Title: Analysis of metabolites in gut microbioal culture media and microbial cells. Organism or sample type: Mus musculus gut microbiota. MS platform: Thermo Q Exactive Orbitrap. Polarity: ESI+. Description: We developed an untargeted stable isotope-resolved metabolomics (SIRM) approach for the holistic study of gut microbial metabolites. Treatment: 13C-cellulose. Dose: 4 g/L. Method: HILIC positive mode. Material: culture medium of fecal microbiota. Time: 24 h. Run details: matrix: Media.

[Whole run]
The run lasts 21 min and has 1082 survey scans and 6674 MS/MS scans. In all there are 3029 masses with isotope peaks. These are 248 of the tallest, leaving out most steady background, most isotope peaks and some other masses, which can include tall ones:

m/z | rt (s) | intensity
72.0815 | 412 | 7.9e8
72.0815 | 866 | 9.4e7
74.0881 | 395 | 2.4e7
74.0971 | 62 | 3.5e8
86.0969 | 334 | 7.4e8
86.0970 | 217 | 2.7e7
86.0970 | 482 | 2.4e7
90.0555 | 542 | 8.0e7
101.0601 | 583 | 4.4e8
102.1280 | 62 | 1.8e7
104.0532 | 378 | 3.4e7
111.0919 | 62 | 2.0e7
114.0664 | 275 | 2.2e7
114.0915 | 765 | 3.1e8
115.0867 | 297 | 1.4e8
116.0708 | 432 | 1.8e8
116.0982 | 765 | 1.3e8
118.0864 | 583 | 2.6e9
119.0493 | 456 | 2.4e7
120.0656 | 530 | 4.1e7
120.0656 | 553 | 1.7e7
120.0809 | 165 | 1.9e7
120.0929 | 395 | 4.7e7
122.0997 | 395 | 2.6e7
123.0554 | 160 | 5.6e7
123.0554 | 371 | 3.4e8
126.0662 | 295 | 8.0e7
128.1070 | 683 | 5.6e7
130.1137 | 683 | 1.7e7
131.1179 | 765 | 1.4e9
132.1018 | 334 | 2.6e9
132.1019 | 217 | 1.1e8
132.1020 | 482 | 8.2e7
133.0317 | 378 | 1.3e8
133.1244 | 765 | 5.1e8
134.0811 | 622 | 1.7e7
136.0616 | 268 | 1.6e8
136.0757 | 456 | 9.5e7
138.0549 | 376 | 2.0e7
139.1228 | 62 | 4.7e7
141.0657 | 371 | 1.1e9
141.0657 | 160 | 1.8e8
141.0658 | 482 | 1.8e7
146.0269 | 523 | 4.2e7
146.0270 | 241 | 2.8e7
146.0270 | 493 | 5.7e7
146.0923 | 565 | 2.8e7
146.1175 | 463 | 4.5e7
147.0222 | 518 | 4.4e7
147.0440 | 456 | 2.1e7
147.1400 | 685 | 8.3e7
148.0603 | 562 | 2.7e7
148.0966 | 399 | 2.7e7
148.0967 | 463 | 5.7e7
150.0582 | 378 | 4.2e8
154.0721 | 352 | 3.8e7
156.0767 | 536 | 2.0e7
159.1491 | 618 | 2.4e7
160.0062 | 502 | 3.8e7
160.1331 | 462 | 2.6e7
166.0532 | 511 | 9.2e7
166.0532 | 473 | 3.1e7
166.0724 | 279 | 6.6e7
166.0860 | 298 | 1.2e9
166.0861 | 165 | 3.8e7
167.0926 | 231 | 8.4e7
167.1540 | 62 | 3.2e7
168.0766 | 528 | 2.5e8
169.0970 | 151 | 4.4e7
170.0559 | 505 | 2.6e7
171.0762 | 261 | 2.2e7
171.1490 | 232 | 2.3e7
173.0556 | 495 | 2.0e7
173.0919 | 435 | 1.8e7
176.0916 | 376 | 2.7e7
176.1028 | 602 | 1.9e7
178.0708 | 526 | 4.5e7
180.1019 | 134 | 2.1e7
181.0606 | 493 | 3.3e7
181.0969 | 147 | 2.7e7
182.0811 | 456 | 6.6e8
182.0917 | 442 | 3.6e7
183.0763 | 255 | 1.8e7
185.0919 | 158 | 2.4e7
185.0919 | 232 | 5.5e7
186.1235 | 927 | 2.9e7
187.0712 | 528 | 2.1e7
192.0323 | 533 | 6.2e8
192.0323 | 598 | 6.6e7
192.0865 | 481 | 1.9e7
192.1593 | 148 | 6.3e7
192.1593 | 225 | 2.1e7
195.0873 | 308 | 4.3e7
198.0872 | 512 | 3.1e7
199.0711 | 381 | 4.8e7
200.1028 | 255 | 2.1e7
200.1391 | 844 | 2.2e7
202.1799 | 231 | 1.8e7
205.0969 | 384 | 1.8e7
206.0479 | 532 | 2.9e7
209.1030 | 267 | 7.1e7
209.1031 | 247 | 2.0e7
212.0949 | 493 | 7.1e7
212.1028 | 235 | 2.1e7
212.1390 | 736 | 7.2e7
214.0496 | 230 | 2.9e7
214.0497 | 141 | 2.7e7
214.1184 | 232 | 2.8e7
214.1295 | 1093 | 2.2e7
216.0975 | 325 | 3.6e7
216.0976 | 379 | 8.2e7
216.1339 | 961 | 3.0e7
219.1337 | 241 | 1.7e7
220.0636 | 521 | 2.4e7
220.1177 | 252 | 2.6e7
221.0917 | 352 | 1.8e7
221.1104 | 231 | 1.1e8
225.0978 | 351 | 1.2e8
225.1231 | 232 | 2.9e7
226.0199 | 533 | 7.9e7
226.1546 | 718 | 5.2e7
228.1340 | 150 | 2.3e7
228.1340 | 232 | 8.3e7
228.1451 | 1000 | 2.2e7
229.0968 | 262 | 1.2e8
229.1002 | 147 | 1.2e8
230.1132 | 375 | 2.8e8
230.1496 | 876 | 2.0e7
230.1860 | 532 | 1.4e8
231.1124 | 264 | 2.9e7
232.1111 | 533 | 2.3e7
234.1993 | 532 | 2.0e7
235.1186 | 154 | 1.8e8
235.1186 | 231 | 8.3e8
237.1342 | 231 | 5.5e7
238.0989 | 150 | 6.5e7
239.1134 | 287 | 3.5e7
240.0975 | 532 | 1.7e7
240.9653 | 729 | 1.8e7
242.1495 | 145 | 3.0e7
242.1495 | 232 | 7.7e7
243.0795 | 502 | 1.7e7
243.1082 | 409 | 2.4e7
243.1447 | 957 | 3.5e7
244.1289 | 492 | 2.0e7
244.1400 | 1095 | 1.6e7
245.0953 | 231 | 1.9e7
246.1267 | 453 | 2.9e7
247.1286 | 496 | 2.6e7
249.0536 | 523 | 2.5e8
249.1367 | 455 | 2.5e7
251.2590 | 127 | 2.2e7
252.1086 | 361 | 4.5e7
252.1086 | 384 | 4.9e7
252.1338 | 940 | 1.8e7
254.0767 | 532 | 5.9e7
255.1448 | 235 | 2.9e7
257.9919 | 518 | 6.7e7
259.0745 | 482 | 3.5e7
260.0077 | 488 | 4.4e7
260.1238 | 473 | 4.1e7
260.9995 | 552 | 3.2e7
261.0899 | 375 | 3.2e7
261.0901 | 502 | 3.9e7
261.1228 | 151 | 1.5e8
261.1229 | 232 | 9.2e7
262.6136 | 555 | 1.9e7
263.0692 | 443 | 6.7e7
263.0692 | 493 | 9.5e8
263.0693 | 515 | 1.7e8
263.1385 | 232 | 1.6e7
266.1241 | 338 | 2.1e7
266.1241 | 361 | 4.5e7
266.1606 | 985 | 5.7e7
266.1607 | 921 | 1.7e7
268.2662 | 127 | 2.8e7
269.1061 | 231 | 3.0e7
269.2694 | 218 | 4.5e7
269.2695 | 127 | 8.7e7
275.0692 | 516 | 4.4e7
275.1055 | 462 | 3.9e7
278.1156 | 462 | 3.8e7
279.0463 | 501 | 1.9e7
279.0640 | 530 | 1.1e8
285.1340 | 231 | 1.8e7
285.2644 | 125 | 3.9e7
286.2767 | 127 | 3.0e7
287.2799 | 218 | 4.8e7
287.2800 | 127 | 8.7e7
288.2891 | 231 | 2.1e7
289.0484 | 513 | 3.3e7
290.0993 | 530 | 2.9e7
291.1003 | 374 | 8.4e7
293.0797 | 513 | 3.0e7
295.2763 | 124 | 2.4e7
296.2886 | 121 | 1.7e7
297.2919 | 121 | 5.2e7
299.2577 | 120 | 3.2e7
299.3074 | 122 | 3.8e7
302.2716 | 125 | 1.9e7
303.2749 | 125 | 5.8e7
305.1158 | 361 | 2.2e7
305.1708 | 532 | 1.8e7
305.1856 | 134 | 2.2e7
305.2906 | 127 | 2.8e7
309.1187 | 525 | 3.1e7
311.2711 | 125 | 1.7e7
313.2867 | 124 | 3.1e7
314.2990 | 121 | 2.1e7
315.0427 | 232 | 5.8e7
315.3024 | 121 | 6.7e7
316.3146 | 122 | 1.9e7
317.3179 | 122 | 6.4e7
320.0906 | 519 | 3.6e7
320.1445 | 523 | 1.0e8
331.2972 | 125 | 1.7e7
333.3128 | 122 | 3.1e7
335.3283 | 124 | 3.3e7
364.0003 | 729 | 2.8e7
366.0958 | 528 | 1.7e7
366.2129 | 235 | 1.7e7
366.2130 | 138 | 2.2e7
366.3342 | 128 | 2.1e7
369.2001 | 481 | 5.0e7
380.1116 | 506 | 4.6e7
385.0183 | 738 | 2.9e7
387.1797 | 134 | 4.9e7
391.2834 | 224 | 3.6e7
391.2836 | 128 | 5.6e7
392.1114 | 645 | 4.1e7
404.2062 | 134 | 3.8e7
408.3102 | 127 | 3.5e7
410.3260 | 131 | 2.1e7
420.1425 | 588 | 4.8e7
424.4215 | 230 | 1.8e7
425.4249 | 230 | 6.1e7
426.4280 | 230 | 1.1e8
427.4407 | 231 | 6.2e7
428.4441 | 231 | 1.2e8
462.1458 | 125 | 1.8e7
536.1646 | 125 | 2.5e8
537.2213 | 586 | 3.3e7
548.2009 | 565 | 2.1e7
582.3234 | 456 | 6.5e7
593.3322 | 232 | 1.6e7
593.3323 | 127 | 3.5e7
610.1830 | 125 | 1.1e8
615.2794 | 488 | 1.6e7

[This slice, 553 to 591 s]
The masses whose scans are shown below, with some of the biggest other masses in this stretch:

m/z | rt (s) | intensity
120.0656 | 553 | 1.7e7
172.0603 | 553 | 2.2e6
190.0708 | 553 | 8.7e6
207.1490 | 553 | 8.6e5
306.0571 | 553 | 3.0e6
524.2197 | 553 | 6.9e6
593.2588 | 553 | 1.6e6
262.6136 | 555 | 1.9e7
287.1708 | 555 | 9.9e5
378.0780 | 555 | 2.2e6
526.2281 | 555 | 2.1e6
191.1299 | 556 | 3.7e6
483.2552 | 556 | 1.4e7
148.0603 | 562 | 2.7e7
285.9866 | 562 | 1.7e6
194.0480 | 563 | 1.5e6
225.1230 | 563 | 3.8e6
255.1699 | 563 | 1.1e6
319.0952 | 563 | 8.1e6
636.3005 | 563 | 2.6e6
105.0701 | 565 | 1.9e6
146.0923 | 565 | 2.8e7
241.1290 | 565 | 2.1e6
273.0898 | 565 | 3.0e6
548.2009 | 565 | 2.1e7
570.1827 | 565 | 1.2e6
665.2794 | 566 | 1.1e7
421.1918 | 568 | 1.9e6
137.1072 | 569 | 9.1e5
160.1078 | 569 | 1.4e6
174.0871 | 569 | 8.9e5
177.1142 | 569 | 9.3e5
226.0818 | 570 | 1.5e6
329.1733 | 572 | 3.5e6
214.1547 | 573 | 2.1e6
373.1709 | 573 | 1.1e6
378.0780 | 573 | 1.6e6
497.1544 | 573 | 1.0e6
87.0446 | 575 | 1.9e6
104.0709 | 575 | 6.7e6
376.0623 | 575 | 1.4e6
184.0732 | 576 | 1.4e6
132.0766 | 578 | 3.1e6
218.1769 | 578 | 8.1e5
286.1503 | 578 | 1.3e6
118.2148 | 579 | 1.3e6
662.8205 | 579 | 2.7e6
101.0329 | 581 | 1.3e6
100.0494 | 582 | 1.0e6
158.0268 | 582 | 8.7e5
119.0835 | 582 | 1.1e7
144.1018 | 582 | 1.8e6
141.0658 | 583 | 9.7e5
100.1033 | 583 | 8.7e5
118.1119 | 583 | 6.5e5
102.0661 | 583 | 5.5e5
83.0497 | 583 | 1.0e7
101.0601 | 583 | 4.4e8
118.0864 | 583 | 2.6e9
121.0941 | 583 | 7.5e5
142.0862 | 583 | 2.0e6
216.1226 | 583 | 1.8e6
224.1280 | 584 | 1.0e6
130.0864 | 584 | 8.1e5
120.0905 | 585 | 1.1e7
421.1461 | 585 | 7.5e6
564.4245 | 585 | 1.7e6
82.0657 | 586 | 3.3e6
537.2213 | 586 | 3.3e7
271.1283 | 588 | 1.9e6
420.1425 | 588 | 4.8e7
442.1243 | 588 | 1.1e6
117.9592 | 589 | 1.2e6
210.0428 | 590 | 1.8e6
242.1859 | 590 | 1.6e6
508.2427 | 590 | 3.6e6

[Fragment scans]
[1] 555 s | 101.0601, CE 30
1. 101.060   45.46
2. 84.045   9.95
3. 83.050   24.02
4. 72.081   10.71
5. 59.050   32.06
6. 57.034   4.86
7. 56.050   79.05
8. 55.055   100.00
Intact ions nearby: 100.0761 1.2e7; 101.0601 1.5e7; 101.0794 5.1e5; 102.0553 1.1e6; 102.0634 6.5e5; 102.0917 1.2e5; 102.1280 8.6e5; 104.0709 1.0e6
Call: The ion is C5H9O2+. May be an in-source fragment. (p = 1.00).
Peaks:
55.055: C4H7+
57.034: C3H5O+
59.050: C3H7O+
83.050: C5H7O+
101.060: C5H9O2+ (precursor)

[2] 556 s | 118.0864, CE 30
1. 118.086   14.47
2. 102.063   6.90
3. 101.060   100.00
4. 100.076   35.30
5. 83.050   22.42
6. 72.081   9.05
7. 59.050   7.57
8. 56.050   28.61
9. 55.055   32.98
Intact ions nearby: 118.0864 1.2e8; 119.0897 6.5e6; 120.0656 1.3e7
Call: Formula C5H11NO2, ion [M+H]+. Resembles 5-aminopentanoate (NCCCCC(=O)O) but not peak for peak; possibly an isomer. Alternative with the same formula: 3-Amino-2,2-dimethylpropanoic acid (CC(C)(CN)C(=O)O). (Organic acids and derivatives > Carboxylic acids and derivatives).
Peaks:
55.055: C4H7+
56.050: C3H6N+
59.050: C3H7O+
72.081: C4H10N+
83.050: C5H7O+
100.076: C5H10NO+
101.060: C5H9O2+
118.086: C5H12NO2+ (precursor)

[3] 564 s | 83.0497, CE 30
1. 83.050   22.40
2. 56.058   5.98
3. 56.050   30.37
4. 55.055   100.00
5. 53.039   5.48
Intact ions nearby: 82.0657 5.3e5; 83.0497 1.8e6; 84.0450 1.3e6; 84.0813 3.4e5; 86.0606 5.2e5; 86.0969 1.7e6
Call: Elutes with scan 2, which has this ion among its fragments, so it may be a piece formed before the scan. Going by this scan only: The ion is C5H7O+. (p = 1.00).
Peaks:
53.039: C4H5+
55.055: C4H7+
83.050: C5H7O+ (precursor)

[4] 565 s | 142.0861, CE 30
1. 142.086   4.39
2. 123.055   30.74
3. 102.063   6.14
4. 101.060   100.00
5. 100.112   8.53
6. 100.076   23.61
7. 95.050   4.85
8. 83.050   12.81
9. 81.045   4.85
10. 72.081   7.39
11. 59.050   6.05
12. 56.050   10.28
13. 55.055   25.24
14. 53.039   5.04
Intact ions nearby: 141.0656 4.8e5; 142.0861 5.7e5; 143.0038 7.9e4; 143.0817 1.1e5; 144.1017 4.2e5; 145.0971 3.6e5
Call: The ion is C7H12NO2+. (p = 0.99).
Peaks:
53.039: C4H5+
55.055: C4H7+
56.050: C3H6N+
59.050: C3H7O+
72.081: C4H10N+
83.050: C5H7O+
95.050: C6H7O+
100.076: C5H10NO+
101.060: C5H9O2+
142.086: C7H12NO2+ (precursor)

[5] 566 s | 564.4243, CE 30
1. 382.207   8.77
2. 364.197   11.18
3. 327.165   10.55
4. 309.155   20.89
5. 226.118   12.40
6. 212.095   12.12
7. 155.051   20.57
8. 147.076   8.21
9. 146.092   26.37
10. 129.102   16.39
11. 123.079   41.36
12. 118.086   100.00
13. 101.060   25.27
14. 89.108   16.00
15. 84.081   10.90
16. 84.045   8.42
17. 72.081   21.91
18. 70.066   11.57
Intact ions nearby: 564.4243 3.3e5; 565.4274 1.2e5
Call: Small ions: 147.076 C5H11N2O3+, 146.092 C5H12N3O2+, 118.086 C5H12NO2+, 101.060 C5H9O2+, 89.108 C4H13N2+, 84.081 C5H10N+, 84.045 C4H6NO+, 72.081 C4H10N+, 70.066 C4H8N+.

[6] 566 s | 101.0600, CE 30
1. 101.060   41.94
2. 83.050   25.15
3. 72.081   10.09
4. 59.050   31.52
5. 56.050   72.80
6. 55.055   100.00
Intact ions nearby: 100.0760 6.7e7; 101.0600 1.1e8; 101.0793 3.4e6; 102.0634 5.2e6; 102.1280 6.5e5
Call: Appears at about the same time as scan 2, and together they fit one molecule, C5H11NO2, as [M+H]+ there and [M+H-NH3]+ here. That would make the ion C5H9O2+.
Possible structures for C5H8O2 [M+H]+ (probability):
5-valerolactone, O=C1CCCCO1, p=0.18
4-pentenoic acid, C=CCCC(=O)O, p=0.05
Gamma-Valerolactone, CC1CCC(=O)O1, p=0.05
Glutaraldehyde, O=CCCCC=O, p=0.03
other, p=0.69
Peaks:
55.055: C4H7+
59.050: C3H7O+
83.050: C5H7O+
101.060: C5H9O2+ (precursor)

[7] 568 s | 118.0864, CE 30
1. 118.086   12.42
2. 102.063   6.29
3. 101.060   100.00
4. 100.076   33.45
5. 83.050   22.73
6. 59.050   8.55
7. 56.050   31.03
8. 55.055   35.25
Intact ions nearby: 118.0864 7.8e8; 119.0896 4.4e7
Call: The ion is C5H12NO2+. (p = 1.00). Class: Fatty Acyls.
Peaks:
55.055: C4H7+
56.050: C3H6N+
59.050: C3H7O+
83.050: C5H7O+
100.076: C5H10NO+
101.060: C5H9O2+
118.086: C5H12NO2+ (precursor)

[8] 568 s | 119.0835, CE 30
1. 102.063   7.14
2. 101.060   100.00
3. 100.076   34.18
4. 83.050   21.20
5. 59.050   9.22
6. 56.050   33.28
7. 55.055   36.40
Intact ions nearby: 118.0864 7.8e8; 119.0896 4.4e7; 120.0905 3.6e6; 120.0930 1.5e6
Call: Small ions: 59.050 C3H7O+, 56.050 C3H6N+, 55.055 C4H7+. The spectrum may be mixed.

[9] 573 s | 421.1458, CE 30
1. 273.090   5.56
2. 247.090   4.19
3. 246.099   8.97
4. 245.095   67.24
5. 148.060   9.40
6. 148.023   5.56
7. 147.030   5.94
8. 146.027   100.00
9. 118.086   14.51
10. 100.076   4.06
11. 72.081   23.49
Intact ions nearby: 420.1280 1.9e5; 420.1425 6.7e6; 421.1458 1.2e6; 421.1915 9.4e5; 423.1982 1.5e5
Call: C16H26N3O8S+; most likely C16H25N3O8S as [M+H]+. No structure assigned. (p = 0.82) Class: Carboxylic acids and derivatives. The selected precursor is its M+1 isotope peak.

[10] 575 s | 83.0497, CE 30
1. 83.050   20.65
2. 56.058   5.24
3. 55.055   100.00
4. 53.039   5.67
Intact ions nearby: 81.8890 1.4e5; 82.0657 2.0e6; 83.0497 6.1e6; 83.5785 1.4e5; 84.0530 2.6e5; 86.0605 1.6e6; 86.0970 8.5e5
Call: This mass peaks at the same time as that of scan 2, which has this ion among its fragments, so it may be a piece broken off in the ion source. Without that clue: The ion is C5H7O+. (p = 1.00).
Peaks:
53.039: C4H5+
55.055: C4H7+
83.050: C5H7O+ (precursor)

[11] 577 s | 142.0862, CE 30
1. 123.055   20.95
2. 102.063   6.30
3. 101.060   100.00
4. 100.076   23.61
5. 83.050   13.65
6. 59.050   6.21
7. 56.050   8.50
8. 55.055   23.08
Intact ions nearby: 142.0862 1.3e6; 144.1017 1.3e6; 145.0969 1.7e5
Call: The ion is C7H12NO2+. (p = 0.99).
Peaks:
55.055: C4H7+
56.050: C3H6N+
59.050: C3H7O+
83.050: C5H7O+
100.076: C5H10NO+
101.060: C5H9O2+

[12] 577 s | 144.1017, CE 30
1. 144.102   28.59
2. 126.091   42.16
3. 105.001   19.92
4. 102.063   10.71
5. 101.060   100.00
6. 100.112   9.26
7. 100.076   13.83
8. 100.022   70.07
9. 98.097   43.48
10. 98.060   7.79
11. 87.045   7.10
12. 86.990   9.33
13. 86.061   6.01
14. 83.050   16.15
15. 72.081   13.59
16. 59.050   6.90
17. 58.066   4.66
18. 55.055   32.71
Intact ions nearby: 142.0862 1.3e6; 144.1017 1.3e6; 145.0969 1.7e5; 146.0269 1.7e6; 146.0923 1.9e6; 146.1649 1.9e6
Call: The ion is C7H14NO2+. (p = 1.00).
Peaks:
55.055: C4H7+
58.066: C3H8N+
59.050: C3H7O+
72.081: C4H10N+
83.050: C5H7O+
86.061: C4H8NO+
87.045: C4H7O2+
98.060: C5H8NO+
98.097: C6H12N+
100.076: C5H10NO+
100.112: C6H14N+
101.060: C5H9O2+
126.091: C7H12NO+
144.102: C7H14NO2+ (precursor)

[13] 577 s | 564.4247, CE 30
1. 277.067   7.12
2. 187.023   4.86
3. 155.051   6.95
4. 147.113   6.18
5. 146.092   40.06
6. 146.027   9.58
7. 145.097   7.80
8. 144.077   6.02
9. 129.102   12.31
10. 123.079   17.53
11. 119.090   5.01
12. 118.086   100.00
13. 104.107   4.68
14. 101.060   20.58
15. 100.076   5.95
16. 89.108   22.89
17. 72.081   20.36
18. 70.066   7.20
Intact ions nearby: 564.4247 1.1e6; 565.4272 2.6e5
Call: Small ions: 147.113 C6H15N2O2+, 146.092 C5H12N3O2+, 145.097 C6H13N2O2+, 144.077 C5H10N3O2+, 118.086 C5H12NO2+, 101.060 C5H9O2+, 89.108 C4H13N2+, 72.081 C4H10N+, 70.066 C4H8N+.

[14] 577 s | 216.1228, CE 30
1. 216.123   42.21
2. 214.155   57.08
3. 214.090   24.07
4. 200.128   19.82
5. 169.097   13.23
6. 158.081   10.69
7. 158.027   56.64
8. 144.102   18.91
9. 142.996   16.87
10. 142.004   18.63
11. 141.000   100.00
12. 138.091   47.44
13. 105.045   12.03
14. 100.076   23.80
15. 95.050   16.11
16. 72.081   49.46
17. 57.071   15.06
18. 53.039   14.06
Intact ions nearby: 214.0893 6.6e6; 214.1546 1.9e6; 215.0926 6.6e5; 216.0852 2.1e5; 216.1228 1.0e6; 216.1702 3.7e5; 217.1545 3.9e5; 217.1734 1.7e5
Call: Ion formula probably C10H18NO4+.

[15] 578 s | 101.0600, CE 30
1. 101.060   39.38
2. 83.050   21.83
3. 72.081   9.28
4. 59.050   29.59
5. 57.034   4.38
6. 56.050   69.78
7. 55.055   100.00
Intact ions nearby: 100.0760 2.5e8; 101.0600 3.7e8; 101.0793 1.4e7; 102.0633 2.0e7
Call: This mass peaks at the same time as that of scan 2, and together they fit one molecule, C5H11NO2, as [M+H]+ there and [M+H-NH3]+ here. That would make the ion C5H9O2+.
Possible structures for C5H8O2 [M+H]+ (probability):
5-valerolactone, O=C1CCCCO1, p=0.18
4-pentenoic acid, C=CCCC(=O)O, p=0.05
Gamma-Valerolactone, CC1CCC(=O)O1, p=0.05
Glutaraldehyde, O=CCCCC=O, p=0.03
other, p=0.69
Peaks:
55.055: C4H7+
57.034: C3H5O+
59.050: C3H7O+
83.050: C5H7O+
101.060: C5H9O2+ (precursor)

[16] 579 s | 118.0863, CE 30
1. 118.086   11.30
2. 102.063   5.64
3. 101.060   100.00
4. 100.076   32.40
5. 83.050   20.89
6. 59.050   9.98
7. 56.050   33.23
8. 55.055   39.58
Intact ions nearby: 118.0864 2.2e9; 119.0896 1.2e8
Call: [M+H]+ of C5H11NO2. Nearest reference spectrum 5-aminopentanoate, NCCCCC(=O)O; the fit is partial, so an isomer is as likely. The isomer 3-Amino-2,2-dimethylpropanoic acid (CC(C)(CN)C(=O)O) fits about as well. Compound class: Organic acids and derivatives > Carboxylic acids and derivatives.
Peaks:
55.055: C4H7+
56.050: C3H6N+
59.050: C3H7O+
83.050: C5H7O+
100.076: C5H10NO+
101.060: C5H9O2+
118.086: C5H12NO2+ (precursor)

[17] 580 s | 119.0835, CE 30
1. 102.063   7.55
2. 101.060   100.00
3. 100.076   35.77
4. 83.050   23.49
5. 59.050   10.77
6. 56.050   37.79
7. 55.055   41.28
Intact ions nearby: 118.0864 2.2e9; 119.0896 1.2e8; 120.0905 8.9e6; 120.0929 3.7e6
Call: Small ions: 59.050 C3H7O+, 56.050 C3H6N+, 55.055 C4H7+. The spectrum may be mixed.

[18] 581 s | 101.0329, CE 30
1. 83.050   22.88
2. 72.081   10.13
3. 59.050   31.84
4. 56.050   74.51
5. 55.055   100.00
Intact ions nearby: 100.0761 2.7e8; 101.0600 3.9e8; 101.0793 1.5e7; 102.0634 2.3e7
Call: No confident match or formula. The spectrum may be mixed.

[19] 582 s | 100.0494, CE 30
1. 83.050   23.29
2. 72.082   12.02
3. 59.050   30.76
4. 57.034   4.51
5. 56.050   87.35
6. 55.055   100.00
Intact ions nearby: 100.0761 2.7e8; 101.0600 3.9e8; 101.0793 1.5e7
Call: Not annotated. The spectrum may be mixed.

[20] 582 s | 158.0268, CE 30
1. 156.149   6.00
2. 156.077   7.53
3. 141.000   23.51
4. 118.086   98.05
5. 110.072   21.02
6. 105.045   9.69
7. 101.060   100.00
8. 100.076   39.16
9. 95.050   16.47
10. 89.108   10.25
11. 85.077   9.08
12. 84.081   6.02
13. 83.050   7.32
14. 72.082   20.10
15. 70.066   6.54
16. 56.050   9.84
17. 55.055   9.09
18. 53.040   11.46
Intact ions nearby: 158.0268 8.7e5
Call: The ion is C6H8NO2S+. A better scan would help confirm this. Much of the strong signal is not assigned to this ion.

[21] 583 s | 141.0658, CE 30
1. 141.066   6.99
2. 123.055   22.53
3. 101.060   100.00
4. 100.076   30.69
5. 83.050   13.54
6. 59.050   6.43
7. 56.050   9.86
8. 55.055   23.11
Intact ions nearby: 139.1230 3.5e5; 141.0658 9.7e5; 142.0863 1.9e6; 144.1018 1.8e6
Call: C6H9N2O2+; most likely C6H8N2O2 as [M+H]+. No structure assigned. (p = 0.97).
Peaks:
55.055: C4H7+
56.050: C3H6N+
59.050: C3H7O+
83.050: C5H7O+
101.060: C5H9O2+
123.055: C6H7N2O+
141.066: C6H9N2O2+ (precursor)

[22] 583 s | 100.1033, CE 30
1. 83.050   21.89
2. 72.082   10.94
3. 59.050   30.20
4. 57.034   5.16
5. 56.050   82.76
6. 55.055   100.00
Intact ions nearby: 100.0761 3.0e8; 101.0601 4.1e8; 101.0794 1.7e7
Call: Unassigned. The spectrum may be mixed.

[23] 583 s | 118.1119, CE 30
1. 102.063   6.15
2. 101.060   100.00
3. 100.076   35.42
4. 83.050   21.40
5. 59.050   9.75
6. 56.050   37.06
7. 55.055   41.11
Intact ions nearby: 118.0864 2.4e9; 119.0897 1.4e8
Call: Small ions: 59.050 C3H7O+. The spectrum may be mixed.

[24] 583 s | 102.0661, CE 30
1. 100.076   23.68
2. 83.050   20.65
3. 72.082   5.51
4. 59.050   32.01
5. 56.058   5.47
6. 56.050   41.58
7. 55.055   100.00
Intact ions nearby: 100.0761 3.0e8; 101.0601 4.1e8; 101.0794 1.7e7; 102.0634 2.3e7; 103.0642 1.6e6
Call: Small ions: 59.050 C3H7O+, 56.050 C3H6N+.

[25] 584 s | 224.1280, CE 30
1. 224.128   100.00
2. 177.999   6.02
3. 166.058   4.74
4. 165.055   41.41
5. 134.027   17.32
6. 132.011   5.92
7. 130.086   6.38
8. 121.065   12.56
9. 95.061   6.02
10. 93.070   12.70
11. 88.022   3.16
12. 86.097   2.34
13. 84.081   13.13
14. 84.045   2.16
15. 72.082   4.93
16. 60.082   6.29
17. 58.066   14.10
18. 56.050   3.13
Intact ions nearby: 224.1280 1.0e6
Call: The ion is C12H18NO3+. (p = 0.99).
Peaks:
56.050: C3H6N+
58.066: C3H8N+
60.082: C3H10N+
72.082: C4H10N+
84.045: C4H6NO+
84.081: C5H10N+
86.097: C5H12N+
93.070: C7H9+
121.065: C8H9O+
130.086: C6H12NO2+
165.055: C9H9O3+
224.128: C12H18NO3+ (precursor)

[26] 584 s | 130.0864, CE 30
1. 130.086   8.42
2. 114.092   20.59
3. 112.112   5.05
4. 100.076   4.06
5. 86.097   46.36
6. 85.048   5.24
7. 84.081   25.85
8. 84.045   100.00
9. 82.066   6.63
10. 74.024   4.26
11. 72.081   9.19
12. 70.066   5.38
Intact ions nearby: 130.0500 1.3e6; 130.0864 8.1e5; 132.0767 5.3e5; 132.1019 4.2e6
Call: C6H12NO2+; most likely C6H11NO2 as [M+H]+. No structure assigned. (p = 0.87) The spectrum may be mixed.
Peaks:
70.066: C4H8N+
72.081: C4H10N+
74.024: C2H4NO2+
82.066: C5H8N+
84.045: C4H6NO+
84.081: C5H10N+
86.097: C5H12N+
100.076: C5H10NO+
130.086: C6H12NO2+ (precursor)

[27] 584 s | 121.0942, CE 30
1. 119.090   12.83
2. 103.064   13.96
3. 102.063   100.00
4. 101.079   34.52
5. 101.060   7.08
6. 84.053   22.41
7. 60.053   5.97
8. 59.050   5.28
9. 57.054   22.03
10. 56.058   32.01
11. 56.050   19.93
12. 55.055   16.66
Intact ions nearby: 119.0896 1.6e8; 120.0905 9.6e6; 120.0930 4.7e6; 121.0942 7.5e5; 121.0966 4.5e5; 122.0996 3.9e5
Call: Not annotated.

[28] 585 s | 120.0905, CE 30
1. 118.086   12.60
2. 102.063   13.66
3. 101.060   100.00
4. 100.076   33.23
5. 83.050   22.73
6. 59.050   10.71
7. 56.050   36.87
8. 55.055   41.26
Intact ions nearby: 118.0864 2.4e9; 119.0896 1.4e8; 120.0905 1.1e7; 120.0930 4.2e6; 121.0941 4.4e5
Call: Small ions: 59.050 C3H7O+, 55.055 C4H7+.

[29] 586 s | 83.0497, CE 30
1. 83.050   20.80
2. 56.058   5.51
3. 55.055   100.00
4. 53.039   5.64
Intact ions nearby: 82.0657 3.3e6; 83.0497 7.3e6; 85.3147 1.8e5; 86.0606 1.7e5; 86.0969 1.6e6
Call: This mass peaks at the same time as that of scan 2, whose fragments include this mass, so it may be a piece formed before the scan. Going by this scan only: The ion is C5H7O+. (p = 1.00).
Peaks:
53.039: C4H5+
55.055: C4H7+
83.050: C5H7O+ (precursor)

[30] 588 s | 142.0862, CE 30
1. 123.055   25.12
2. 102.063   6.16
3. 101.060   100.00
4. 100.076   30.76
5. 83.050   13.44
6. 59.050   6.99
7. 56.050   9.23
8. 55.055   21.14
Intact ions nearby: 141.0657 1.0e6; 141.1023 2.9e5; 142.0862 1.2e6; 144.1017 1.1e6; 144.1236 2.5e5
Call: The ion is C7H12NO2+. (p = 0.99).
Peaks:
55.055: C4H7+
56.050: C3H6N+
59.050: C3H7O+
83.050: C5H7O+
100.076: C5H10NO+
101.060: C5H9O2+

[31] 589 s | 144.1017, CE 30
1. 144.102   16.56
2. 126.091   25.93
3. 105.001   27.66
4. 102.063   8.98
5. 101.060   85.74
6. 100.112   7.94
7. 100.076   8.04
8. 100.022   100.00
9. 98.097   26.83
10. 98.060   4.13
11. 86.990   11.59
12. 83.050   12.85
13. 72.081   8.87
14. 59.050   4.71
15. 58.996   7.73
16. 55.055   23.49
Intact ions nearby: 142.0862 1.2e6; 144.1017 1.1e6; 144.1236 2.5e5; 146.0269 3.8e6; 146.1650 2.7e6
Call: The ion is C7H14NO2+. (p = 1.00).
Peaks:
55.055: C4H7+
59.050: C3H7O+
72.081: C4H10N+
83.050: C5H7O+
98.060: C5H8NO+
98.097: C6H12N+
100.076: C5H10NO+
100.112: C6H14N+
101.060: C5H9O2+
126.091: C7H12NO+
144.102: C7H14NO2+ (precursor)

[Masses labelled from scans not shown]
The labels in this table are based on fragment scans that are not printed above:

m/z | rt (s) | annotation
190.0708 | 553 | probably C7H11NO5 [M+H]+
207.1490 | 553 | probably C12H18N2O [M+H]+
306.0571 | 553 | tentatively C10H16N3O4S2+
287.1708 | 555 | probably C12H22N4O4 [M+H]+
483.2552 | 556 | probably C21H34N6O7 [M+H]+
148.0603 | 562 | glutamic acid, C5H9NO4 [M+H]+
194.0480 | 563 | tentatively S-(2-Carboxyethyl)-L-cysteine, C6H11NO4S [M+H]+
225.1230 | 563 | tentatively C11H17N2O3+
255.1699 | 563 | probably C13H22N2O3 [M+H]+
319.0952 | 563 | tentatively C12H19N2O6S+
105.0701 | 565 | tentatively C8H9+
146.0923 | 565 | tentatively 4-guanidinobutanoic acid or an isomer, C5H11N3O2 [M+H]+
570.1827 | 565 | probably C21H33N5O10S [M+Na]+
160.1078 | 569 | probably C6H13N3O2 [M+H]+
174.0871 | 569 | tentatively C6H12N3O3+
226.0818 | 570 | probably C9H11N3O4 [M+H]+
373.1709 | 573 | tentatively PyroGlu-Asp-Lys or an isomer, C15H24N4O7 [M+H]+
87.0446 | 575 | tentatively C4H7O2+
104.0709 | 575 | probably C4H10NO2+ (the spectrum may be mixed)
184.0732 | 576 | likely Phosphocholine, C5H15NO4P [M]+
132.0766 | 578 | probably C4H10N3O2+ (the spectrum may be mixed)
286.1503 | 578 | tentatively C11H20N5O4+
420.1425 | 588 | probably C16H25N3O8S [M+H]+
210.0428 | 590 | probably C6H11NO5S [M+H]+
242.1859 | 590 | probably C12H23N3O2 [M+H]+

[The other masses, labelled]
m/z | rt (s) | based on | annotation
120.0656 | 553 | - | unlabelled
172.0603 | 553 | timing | probably [M+H-H2O]+ of the molecule that gives 190.0708 (C7H11NO5)
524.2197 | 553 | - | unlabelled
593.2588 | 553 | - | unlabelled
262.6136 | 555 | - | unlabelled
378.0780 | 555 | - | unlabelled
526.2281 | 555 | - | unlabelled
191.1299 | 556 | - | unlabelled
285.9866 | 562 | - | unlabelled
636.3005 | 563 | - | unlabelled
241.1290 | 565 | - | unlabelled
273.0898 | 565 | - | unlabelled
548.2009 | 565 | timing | probably [M+H]+ of the molecule that gives 570.1827 (C21H33N5O10S)
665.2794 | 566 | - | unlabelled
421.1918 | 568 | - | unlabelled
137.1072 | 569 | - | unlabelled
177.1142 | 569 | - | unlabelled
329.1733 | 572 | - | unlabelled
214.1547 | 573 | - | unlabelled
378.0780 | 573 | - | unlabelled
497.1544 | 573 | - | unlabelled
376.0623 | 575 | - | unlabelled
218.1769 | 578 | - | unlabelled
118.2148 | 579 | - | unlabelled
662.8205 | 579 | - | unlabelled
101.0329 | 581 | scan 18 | unlabelled
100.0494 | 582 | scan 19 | unlabelled
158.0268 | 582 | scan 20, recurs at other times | probably C6H8NO2S+ (the spectrum may be mixed) (perhaps background, or a peak's tail)
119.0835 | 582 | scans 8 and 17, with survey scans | probably an isotope peak of 118.0864
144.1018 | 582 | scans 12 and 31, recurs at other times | C7H14NO2+ (perhaps background, or a peak's tail)
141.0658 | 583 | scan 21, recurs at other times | probably C6H8N2O2 [M+H]+ (perhaps background, or a peak's tail)
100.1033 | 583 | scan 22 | unlabelled
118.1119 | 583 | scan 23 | unlabelled
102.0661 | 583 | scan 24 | unlabelled
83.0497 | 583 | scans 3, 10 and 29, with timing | C5H7O+, probably an in-source fragment of the molecule that gives 118.0864 (tentatively 5-aminopentanoate or an isomer)
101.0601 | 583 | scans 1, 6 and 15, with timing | probably [M+H-NH3]+ of the molecule that gives 118.0864 (tentatively 5-aminopentanoate or an isomer)
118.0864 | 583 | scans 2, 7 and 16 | tentatively 5-aminopentanoate or an isomer, C5H11NO2 [M+H]+
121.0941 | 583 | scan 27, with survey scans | probably an isotope peak of 118.0864
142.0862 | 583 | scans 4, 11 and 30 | C7H12NO2+
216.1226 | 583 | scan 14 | tentatively C10H18NO4+
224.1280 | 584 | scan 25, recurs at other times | C12H18NO3+ (perhaps background, or a peak's tail)
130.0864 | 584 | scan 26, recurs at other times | probably C6H11NO2 [M+H]+ (the spectrum may be mixed) (perhaps background, or a peak's tail)
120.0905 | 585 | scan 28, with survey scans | probably an isotope peak of 118.0864
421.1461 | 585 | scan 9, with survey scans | probably an isotope peak of 420.1425
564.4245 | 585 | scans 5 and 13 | unlabelled
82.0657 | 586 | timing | probably [M+H-2H2O]+ of the molecule that gives 118.0864 (tentatively 5-aminopentanoate or an isomer)
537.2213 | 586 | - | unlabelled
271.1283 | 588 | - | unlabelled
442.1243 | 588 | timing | probably [M+Na]+ of the molecule that gives 420.1425 (C16H25N3O8S)
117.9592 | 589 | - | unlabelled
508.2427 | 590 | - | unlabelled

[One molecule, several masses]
- At 553 s, 2 masses probably come from one molecule, C7H11NO5: 190.0708 [M+H]+ and 172.0603 [M+H-H2O]+.
- At 565 s, 2 masses probably come from one molecule, C21H33N5O10S: 570.1827 [M+Na]+ and 548.2009 [M+H]+.
- At 583 s, 4 masses probably come from one molecule, tentatively 5-aminopentanoate or an isomer (C5H11NO2): 118.0864 [M+H]+, 82.0657 [M+H-2H2O]+, 101.0601 [M+H-NH3]+ and 83.0497 fragment.
- At 588 s, 2 masses probably come from one molecule, C16H25N3O8S: 420.1425 [M+H]+ and 442.1243 [M+Na]+.